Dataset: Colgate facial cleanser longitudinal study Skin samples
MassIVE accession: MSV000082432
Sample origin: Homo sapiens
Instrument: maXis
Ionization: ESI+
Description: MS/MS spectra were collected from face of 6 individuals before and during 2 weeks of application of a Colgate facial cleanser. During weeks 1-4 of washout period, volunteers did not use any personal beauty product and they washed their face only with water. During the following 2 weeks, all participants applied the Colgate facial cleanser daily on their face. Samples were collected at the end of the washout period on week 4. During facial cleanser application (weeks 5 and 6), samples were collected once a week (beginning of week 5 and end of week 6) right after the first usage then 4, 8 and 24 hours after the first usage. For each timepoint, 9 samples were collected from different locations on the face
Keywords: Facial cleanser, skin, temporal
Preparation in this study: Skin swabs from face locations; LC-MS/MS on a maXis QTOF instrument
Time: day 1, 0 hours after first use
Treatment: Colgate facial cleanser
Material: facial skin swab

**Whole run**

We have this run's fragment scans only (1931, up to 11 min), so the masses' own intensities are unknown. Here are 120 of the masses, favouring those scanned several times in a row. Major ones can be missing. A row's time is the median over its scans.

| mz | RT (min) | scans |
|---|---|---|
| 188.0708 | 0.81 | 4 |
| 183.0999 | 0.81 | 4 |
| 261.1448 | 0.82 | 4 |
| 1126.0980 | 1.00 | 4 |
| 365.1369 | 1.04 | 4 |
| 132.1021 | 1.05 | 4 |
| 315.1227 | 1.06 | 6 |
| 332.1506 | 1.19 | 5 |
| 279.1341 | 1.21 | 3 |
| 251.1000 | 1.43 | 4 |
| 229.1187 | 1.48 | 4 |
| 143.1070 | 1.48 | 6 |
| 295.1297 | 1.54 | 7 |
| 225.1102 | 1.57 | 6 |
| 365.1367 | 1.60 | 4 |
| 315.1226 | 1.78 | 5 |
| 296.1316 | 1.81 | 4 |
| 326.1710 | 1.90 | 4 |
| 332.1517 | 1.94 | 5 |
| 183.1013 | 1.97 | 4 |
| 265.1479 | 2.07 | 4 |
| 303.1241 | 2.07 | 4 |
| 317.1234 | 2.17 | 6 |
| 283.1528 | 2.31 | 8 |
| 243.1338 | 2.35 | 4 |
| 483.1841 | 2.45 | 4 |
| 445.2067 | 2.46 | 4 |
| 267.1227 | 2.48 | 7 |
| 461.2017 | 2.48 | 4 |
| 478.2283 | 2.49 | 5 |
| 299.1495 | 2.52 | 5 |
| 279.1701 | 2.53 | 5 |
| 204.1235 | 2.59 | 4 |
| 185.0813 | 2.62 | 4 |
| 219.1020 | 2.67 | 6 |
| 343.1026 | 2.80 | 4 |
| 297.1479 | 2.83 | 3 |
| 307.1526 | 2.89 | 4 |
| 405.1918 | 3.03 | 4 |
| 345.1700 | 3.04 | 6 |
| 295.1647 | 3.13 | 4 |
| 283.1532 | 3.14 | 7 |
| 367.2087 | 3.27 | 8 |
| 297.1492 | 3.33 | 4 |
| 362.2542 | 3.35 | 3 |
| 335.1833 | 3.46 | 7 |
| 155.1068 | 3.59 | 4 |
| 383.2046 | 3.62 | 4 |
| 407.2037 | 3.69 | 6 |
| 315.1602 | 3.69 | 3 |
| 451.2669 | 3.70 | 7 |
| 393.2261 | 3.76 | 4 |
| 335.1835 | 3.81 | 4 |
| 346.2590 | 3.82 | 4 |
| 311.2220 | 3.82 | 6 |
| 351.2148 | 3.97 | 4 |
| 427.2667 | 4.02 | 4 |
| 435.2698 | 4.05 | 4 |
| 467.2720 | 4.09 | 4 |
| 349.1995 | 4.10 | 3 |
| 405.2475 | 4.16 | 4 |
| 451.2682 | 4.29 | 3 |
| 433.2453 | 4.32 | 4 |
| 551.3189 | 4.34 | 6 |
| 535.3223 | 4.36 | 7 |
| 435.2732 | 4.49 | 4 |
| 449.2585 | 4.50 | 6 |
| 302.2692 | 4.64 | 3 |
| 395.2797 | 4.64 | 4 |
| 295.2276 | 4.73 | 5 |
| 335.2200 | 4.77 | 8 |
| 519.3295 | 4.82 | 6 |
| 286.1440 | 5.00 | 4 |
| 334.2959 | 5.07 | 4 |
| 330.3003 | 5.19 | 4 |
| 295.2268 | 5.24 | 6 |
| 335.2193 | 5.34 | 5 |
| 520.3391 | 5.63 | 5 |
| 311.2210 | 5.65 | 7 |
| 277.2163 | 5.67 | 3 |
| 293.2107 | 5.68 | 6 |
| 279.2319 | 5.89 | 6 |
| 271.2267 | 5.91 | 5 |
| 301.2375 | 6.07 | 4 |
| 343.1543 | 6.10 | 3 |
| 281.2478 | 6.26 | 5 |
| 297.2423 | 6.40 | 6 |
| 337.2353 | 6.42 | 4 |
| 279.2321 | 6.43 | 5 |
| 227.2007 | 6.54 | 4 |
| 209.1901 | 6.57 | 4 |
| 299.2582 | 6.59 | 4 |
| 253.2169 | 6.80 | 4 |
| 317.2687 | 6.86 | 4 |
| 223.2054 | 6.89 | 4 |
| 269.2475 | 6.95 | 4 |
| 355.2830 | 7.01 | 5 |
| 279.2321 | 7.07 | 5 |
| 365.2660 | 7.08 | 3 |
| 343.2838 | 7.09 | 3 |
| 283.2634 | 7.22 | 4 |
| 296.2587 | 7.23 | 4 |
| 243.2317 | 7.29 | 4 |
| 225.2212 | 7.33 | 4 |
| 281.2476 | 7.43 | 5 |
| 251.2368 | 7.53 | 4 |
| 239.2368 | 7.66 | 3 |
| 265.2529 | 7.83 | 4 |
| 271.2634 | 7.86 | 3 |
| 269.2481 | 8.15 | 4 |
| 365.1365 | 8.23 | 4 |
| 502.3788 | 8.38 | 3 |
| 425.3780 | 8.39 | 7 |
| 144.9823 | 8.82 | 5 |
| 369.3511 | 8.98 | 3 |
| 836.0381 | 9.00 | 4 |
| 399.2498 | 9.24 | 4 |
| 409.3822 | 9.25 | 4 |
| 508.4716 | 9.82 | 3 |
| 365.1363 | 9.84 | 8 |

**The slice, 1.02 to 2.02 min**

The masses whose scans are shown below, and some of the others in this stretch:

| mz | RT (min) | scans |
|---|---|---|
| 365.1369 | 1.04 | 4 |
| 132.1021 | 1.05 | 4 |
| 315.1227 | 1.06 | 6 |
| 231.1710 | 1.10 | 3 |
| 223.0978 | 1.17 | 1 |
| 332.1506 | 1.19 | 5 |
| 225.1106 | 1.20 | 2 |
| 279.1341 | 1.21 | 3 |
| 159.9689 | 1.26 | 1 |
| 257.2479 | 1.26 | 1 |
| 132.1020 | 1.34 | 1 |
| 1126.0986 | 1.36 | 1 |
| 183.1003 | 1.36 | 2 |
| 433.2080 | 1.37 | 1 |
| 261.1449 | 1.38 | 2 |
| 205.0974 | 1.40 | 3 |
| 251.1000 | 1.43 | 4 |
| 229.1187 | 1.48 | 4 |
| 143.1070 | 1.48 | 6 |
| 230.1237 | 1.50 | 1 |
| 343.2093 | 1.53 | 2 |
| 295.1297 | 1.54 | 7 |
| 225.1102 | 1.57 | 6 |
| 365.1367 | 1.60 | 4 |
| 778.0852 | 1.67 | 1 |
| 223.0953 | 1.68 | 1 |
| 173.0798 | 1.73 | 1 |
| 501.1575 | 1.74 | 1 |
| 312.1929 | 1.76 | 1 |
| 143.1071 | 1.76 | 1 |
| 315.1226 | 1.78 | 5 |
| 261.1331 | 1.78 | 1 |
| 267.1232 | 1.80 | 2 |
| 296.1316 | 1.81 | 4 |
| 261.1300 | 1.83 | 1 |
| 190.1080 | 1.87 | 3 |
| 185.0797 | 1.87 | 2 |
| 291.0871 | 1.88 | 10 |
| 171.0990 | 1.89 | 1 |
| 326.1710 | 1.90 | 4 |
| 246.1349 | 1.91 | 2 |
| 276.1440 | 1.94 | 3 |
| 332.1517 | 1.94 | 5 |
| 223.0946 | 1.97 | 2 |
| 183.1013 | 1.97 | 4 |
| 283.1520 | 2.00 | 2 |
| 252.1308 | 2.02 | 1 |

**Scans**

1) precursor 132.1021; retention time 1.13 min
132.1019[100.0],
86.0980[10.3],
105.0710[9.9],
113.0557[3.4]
Ion formula probably C6H14NO2+. This scan alone may not settle the call.

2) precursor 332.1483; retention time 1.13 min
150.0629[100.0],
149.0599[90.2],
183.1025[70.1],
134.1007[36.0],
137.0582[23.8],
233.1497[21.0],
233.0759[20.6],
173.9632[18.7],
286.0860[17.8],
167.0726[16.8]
Ion formula probably C18H22NO5+.

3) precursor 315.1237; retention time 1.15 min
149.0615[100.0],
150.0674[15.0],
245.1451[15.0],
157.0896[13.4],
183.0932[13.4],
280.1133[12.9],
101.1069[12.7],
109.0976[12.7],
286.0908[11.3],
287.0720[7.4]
Ion formula probably C18H19O5+. This scan alone may not settle the call. Much of the strong signal is not assigned to this ion.

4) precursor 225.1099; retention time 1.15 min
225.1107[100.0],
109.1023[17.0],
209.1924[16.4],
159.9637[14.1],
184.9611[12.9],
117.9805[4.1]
Ion formula probably C10H18NaO4+. This scan alone may not settle the call.

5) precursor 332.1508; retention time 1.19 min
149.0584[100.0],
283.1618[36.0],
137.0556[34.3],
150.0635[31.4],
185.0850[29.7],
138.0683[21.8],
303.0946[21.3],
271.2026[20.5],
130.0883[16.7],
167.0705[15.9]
Ion formula C18H22NO5+; adduct and structure open. This scan alone may not settle the call.

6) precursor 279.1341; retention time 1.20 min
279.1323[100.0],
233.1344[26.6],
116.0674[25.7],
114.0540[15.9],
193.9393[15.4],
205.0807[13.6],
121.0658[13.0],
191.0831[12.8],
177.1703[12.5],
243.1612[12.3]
Ion formula probably C14H19N2O4+. This scan alone may not settle the call.

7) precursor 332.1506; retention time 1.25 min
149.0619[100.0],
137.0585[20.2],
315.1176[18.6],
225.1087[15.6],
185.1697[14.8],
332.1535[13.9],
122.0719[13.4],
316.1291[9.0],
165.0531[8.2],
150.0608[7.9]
Ion formula probably C18H22NO5+. This scan alone may not settle the call. Much of the strong signal is not assigned to this ion.

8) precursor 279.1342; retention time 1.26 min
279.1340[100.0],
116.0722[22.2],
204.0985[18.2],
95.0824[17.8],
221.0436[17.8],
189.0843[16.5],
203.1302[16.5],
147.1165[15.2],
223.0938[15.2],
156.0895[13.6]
Ion formula probably C14H19N2O4+. This scan alone may not settle the call.

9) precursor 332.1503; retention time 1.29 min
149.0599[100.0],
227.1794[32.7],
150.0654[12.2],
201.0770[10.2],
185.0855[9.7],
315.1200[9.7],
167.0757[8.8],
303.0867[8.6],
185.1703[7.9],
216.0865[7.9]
Ion formula probably C18H22NO5+. (p = 0.61).
Peak formulas, by exact mass:
149.0599 = C9H9O2+ (C9H13NO3 lost)
201.0770 = C9H13O5+ (C9H9N lost)
216.0865 = C9H14NO5+ (C9H8 lost)

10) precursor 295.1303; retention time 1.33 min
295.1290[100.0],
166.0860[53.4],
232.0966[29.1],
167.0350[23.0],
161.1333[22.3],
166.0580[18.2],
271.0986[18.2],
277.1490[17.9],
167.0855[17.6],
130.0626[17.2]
[M+H]+ of C14H18N2O5; a weak lead is Glutamylphenylalanine, NC(CCC(=O)NC(Cc1ccccc1)C(=O)O)C(=O)O or something close to it. This scan alone may not settle the call. (p = 0.53).
Structure candidates for C14H18N2O5 [M+H]+, most likely first:
Glutamylphenylalanine, NC(CCC(=O)NC(Cc1ccccc1)C(=O)O)C(=O)O: 31%
4-amino-4-[(1-carboxy-2-phenylethyl)carbamoyl]butanoic acid, NC(CCC(=O)O)C(=O)NC(Cc1ccccc1)C(=O)O: 4%
CC(=O)NC(CO)C(=O)NC(Cc1ccccc1)C(=O)O: 3%
something else: 62%
Peak formulas, by exact mass:
161.1333 = C12H17+ (C2H2N2O5 lost)
166.0860 = C9H12NO2+ (C5H7NO3 lost)
167.0350 = C8H7O4+ (C6H12N2O lost)
167.0855 = C13H11+
232.0966 = C13H14NO3+ (CH5NO2 lost)
295.1290 = precursor

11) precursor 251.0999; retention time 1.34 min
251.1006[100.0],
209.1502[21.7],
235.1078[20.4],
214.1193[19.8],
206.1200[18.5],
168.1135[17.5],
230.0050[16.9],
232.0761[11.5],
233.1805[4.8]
Ion formula probably C10H16N2NaO4+. This scan alone may not settle the call.

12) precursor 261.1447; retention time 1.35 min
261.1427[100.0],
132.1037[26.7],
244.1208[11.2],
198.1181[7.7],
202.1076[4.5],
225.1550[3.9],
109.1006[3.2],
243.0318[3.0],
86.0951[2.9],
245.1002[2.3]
Ion formula C11H21N2O5+; adduct and structure open. This scan alone may not settle the call.

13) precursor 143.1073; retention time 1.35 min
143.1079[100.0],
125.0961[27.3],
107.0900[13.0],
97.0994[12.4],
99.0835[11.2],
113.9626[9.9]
Ion C8H15O2+, likely [M+H]+ of C8H14O2; structure open.

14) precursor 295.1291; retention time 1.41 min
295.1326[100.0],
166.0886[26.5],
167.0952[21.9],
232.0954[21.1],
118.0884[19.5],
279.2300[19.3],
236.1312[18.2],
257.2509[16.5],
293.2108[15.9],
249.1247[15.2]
Mass differences fit CH2O2 to 249.1247, C5H7NO3 to 166.0886.

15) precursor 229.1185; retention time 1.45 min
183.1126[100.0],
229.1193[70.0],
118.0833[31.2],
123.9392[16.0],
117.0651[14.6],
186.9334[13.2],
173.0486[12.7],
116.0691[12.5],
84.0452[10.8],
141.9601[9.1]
Ion C10H17N2O4+, likely [M+H]+ of C10H16N2O4; structure open. This scan alone may not settle the call. (p = 0.83).
Structure candidates for C10H16N2O4 [M+H]+, most likely first:
Pyroglutamylvaline, CC(C)C(NC(=O)C1CCC(=O)N1)C(=O)O: 24%
Hydroxyprolyl-Proline, O=C(O)C1CCCN1C(=O)C1CC(O)CN1: 4%
something else: 72%
Peak formulas, by exact mass:
84.0452 = C4H6NO+ (C6H11NO3 lost)
117.0651 = C4H9N2O2+ (C6H8O2 lost)
183.1126 = C9H15N2O2+ (CH2O2 lost)
229.1193 = precursor

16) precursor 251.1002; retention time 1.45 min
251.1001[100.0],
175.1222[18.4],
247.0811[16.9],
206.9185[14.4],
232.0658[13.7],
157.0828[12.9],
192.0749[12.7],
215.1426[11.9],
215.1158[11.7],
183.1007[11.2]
Appears at about the same time as scan 15, and together they fit one molecule, C10H16N2O4, as [M+H]+ there and [M+Na]+ here. The ion is then C10H16N2NaO4+.

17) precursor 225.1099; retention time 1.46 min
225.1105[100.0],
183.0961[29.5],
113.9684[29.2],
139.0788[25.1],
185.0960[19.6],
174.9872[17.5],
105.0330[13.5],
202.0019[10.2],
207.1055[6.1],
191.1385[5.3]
Ion formula probably C10H18NaO4+. This scan alone may not settle the call. Much of the strong signal is not assigned to this ion.

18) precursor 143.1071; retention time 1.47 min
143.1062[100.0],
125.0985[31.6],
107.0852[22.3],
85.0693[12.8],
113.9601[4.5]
Ion formula C8H15O2+; adduct and structure open. This scan alone may not settle the call.

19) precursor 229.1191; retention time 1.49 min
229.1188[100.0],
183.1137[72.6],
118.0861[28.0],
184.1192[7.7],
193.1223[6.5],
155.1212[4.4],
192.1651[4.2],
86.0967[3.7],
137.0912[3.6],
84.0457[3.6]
Ion C10H17N2O4+, likely [M+H]+ of C10H16N2O4; structure open. (p = 0.80). Likely class: Carboxylic acids and derivatives. This scan alone may not settle the call.
Structure candidates for C10H16N2O4 [M+H]+, most likely first:
Pyroglutamylvaline, CC(C)C(NC(=O)C1CCC(=O)N1)C(=O)O: 24%
something else: 76%
Peak formulas, by exact mass:
84.0457 = C4H6NO+ (C6H11NO3 lost)
86.0967 = C5H12N+ (C5H5NO4 lost)
118.0861 = C5H12NO2+ (C5H5NO2 lost)
137.0912 = C4H13N2O3+ (C6H4O lost)
183.1137 = C9H15N2O2+ (CH2O2 lost)
229.1188 = precursor

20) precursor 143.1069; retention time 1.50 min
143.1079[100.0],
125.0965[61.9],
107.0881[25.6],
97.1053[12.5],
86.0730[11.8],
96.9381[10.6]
Ion C8H15O2+, likely [M+H]+ of C8H14O2; structure open. This scan alone may not settle the call. (p = 0.88).
Structure candidates for C8H14O2 [M+H]+, most likely first:
gamma-Octanolactone, CCCCC1CCC(=O)O1: 12%
Octane-2,3-dione, CCCCCC(=O)C(C)=O: 5%
2,2,5,5-tetramethyloxolan-3-one, CC1(C)CC(=O)C(C)(C)O1: 3%
something else: 80%
Peak formulas, by exact mass:
125.0965 = C8H13O+ (H2O lost)
143.1079 = precursor

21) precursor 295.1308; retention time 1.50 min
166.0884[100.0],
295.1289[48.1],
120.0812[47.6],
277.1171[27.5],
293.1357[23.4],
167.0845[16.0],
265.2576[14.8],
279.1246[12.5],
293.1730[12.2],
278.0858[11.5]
Ion formula C14H19N2O5+; adduct and structure open. This scan alone may not settle the call. Much of the strong signal is not assigned to this ion.

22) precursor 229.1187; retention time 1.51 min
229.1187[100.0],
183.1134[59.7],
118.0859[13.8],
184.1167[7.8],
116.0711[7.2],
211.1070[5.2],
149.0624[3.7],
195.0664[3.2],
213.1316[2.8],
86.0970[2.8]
[M+H]+ of C10H16N2O4; a weak lead is Pyroglutamylvaline, CC(C)C(NC(=O)C1CCC(=O)N1)C(=O)O or something close to it. (p = 0.51).
Structure candidates for C10H16N2O4 [M+H]+, most likely first:
Pyroglutamylvaline, CC(C)C(NC(=O)C1CCC(=O)N1)C(=O)O: 31%
3-(3,6-dioxo-5-propan-2-ylpiperazin-2-yl)propanoic acid, CC(C)C1NC(=O)C(CCC(=O)O)NC1=O: 11%
something else: 58%
Peak formulas, by exact mass:
86.0970 = C5H12N+ (C5H5NO4 lost)
116.0711 = C5H10NO2+ (C5H7NO2 lost)
118.0859 = C5H12NO2+ (C5H5NO2 lost)
183.1134 = C9H15N2O2+ (CH2O2 lost)
211.1070 = C10H15N2O3+ (H2O lost)
229.1187 = precursor

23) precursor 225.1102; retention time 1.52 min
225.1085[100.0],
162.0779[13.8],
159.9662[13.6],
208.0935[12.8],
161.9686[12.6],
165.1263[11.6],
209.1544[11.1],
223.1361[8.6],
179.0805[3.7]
Ion formula probably C10H18NaO4+. This scan alone may not settle the call.

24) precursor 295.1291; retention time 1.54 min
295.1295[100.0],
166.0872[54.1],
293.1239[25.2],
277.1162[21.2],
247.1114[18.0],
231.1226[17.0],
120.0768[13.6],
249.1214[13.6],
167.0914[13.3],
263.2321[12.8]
Ion C14H19N2O5+, likely [M+H]+ of C14H18N2O5; structure open.

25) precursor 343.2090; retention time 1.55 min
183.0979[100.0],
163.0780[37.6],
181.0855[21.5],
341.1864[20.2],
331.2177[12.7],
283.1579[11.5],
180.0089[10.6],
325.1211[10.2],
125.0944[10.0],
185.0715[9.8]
Ion formula C16H32NaO6+; adduct and structure open. This scan alone may not settle the call.

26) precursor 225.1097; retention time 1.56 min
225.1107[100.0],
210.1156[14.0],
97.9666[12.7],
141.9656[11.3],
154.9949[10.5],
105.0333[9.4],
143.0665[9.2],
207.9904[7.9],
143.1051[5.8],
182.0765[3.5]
Ion formula probably C10H18NaO4+. This scan alone may not settle the call.

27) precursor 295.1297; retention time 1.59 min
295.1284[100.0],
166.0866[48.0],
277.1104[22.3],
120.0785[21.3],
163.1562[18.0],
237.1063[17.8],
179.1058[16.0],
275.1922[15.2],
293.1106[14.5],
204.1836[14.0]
Ion formula C14H19N2O5+; adduct and structure open. This scan alone may not settle the call.

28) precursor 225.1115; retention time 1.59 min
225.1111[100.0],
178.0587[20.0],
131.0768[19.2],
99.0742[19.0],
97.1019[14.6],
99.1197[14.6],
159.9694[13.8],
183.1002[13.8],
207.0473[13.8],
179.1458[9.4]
Ion formula probably C12H17O4+. This scan alone may not settle the call.

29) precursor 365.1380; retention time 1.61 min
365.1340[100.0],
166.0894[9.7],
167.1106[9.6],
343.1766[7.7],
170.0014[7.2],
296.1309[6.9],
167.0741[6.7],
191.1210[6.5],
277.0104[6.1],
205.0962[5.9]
Ion formula probably C20H22NaO5+. This ion alone may not settle the call.

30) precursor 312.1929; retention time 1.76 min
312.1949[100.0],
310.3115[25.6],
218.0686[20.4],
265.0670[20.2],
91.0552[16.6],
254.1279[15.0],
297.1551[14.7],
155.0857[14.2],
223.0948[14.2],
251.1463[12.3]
Small ions: 91.0552 C7H7+. Possible markers: 91.0552 (benzyl or tropylium).

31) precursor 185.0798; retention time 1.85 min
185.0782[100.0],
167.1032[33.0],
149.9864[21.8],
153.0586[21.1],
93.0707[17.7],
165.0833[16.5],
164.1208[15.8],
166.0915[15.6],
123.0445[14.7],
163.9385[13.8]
Small ions: 93.0707 C7H9+.

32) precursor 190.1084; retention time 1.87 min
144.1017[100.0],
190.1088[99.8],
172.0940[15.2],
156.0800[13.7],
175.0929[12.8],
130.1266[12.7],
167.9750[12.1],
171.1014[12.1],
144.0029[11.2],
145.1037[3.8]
Ion formula C8H16NO4+; adduct and structure open. (p = 0.95). Likely class: Carboxylic acids and derivatives. This scan alone may not settle the call.
Peak formulas, by exact mass:
144.1017 = C7H14NO2+ (CH2O2 lost)
190.1088 = precursor

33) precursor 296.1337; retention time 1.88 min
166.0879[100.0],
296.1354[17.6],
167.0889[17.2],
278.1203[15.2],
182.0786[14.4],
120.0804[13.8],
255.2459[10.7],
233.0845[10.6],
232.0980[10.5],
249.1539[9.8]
Tentative formulas, best first: C11H22NO8+ 0.81. Top candidate: [M+H]+ of C11H21NO8. Under C11H22NO8+: peaks explained: 166.0879 C9H12NO2+, 120.0804 C8H10N+.

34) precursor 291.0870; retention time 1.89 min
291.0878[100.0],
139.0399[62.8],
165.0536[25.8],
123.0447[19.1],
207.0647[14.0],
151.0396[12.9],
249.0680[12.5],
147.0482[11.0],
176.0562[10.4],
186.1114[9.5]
[M+H]+ of C15H14O6; a weak lead is epicatechin, Oc1cc(O)c2c(c1)OC(c1ccc(O)c(O)c1)C(O)C2 or something close to it. (p = 0.55). Likely class: Flavonoids.
Structure candidates for C15H14O6 [M+H]+, most likely first:
epicatechin, Oc1cc(O)c2c(c1)OC(c1ccc(O)c(O)c1)C(O)C2: 10%
O=C1C=CC(C2Oc3cc(O)cc(O)c3CC2O)CC1=O: 5%
3`,4,4`,5,7-Pentahydroxyflavan, Oc1cc(O)c2c(c1)OC(c1ccc(O)c(O)c1)CC2O: 4%
something else: 81%
Peak formulas, by exact mass:
123.0447 = C7H7O2+ (C8H8O4 lost)
139.0399 = C7H7O3+ (C8H8O3 lost)
151.0396 = C8H7O3+ (C7H8O3 lost)
165.0536 = C9H9O3+ (C6H6O3 lost)
207.0647 = C11H11O4+ (C4H4O2 lost)
291.0878 = precursor

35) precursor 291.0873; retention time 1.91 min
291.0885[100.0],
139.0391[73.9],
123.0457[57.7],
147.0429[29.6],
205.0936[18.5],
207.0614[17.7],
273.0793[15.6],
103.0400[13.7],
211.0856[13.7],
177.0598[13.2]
Ion C15H15O6+, likely [M+H]+ of C15H14O6; structure open.

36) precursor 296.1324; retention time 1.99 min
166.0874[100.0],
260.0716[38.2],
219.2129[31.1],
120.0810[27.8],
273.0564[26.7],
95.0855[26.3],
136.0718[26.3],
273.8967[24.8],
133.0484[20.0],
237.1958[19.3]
Ion formula probably C15H22NO3S+. This scan alone may not settle the call.

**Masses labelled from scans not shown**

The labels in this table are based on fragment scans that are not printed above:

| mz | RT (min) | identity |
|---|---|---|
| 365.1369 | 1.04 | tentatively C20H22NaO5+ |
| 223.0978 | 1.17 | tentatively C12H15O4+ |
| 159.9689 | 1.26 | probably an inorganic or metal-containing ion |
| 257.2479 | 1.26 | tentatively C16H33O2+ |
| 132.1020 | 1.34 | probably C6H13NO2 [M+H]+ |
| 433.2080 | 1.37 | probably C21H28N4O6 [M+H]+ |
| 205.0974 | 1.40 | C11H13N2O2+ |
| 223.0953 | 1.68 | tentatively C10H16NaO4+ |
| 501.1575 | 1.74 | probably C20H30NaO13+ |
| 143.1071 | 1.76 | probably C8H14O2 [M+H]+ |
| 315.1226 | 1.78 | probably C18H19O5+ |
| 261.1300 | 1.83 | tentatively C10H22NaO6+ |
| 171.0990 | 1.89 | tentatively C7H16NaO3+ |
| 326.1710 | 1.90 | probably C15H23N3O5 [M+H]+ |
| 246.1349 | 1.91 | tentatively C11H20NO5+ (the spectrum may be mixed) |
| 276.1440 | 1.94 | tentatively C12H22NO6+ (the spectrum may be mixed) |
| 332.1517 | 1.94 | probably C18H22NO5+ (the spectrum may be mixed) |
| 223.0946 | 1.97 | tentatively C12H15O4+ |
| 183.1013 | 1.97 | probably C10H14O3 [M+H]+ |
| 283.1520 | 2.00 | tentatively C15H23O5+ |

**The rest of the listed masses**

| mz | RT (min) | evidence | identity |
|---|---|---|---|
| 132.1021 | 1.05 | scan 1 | tentatively C6H14NO2+ |
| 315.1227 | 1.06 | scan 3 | tentatively C18H19O5+ (the spectrum may be mixed) |
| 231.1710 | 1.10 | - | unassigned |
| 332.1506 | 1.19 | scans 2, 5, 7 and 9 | tentatively C18H22NO5+ |
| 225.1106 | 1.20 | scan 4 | tentatively C10H18NaO4+ |
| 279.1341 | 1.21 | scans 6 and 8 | tentatively C14H19N2O4+ |
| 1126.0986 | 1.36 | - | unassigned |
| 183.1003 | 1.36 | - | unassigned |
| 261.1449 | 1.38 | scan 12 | probably C11H21N2O5+ |
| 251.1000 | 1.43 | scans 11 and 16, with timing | probably [M+Na]+ of the molecule that gives 229.1187 (tentatively Pyroglutamylvaline or an isomer) |
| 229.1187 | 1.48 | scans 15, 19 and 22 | tentatively Pyroglutamylvaline or an isomer, C10H16N2O4 [M+H]+ |
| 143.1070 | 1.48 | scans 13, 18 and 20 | probably C8H14O2 [M+H]+ |
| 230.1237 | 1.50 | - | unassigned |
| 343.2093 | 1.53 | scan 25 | probably C16H32NaO6+ |
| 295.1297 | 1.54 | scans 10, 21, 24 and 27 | tentatively Glutamylphenylalanine or an isomer, C14H18N2O5 [M+H]+ |
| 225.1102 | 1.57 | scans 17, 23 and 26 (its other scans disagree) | tentatively C10H18NaO4+ (the spectrum may be mixed) |
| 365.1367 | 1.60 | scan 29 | tentatively C20H22NaO5+ |
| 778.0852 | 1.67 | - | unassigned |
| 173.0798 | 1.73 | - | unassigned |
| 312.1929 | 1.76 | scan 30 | unassigned |
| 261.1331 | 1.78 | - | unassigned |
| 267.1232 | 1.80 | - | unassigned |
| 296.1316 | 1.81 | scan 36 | tentatively C15H22NO3S+ |
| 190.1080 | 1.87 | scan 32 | probably C8H16NO4+ |
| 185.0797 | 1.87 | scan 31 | unassigned |
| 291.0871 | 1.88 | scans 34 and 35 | tentatively epicatechin or an isomer, C15H14O6 [M+H]+ |
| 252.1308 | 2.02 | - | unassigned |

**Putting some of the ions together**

- At 1.48 min, 2 masses probably come from one molecule, tentatively Pyroglutamylvaline or an isomer (C10H16N2O4): 229.1187 [M+H]+ and 251.1000 [M+Na]+.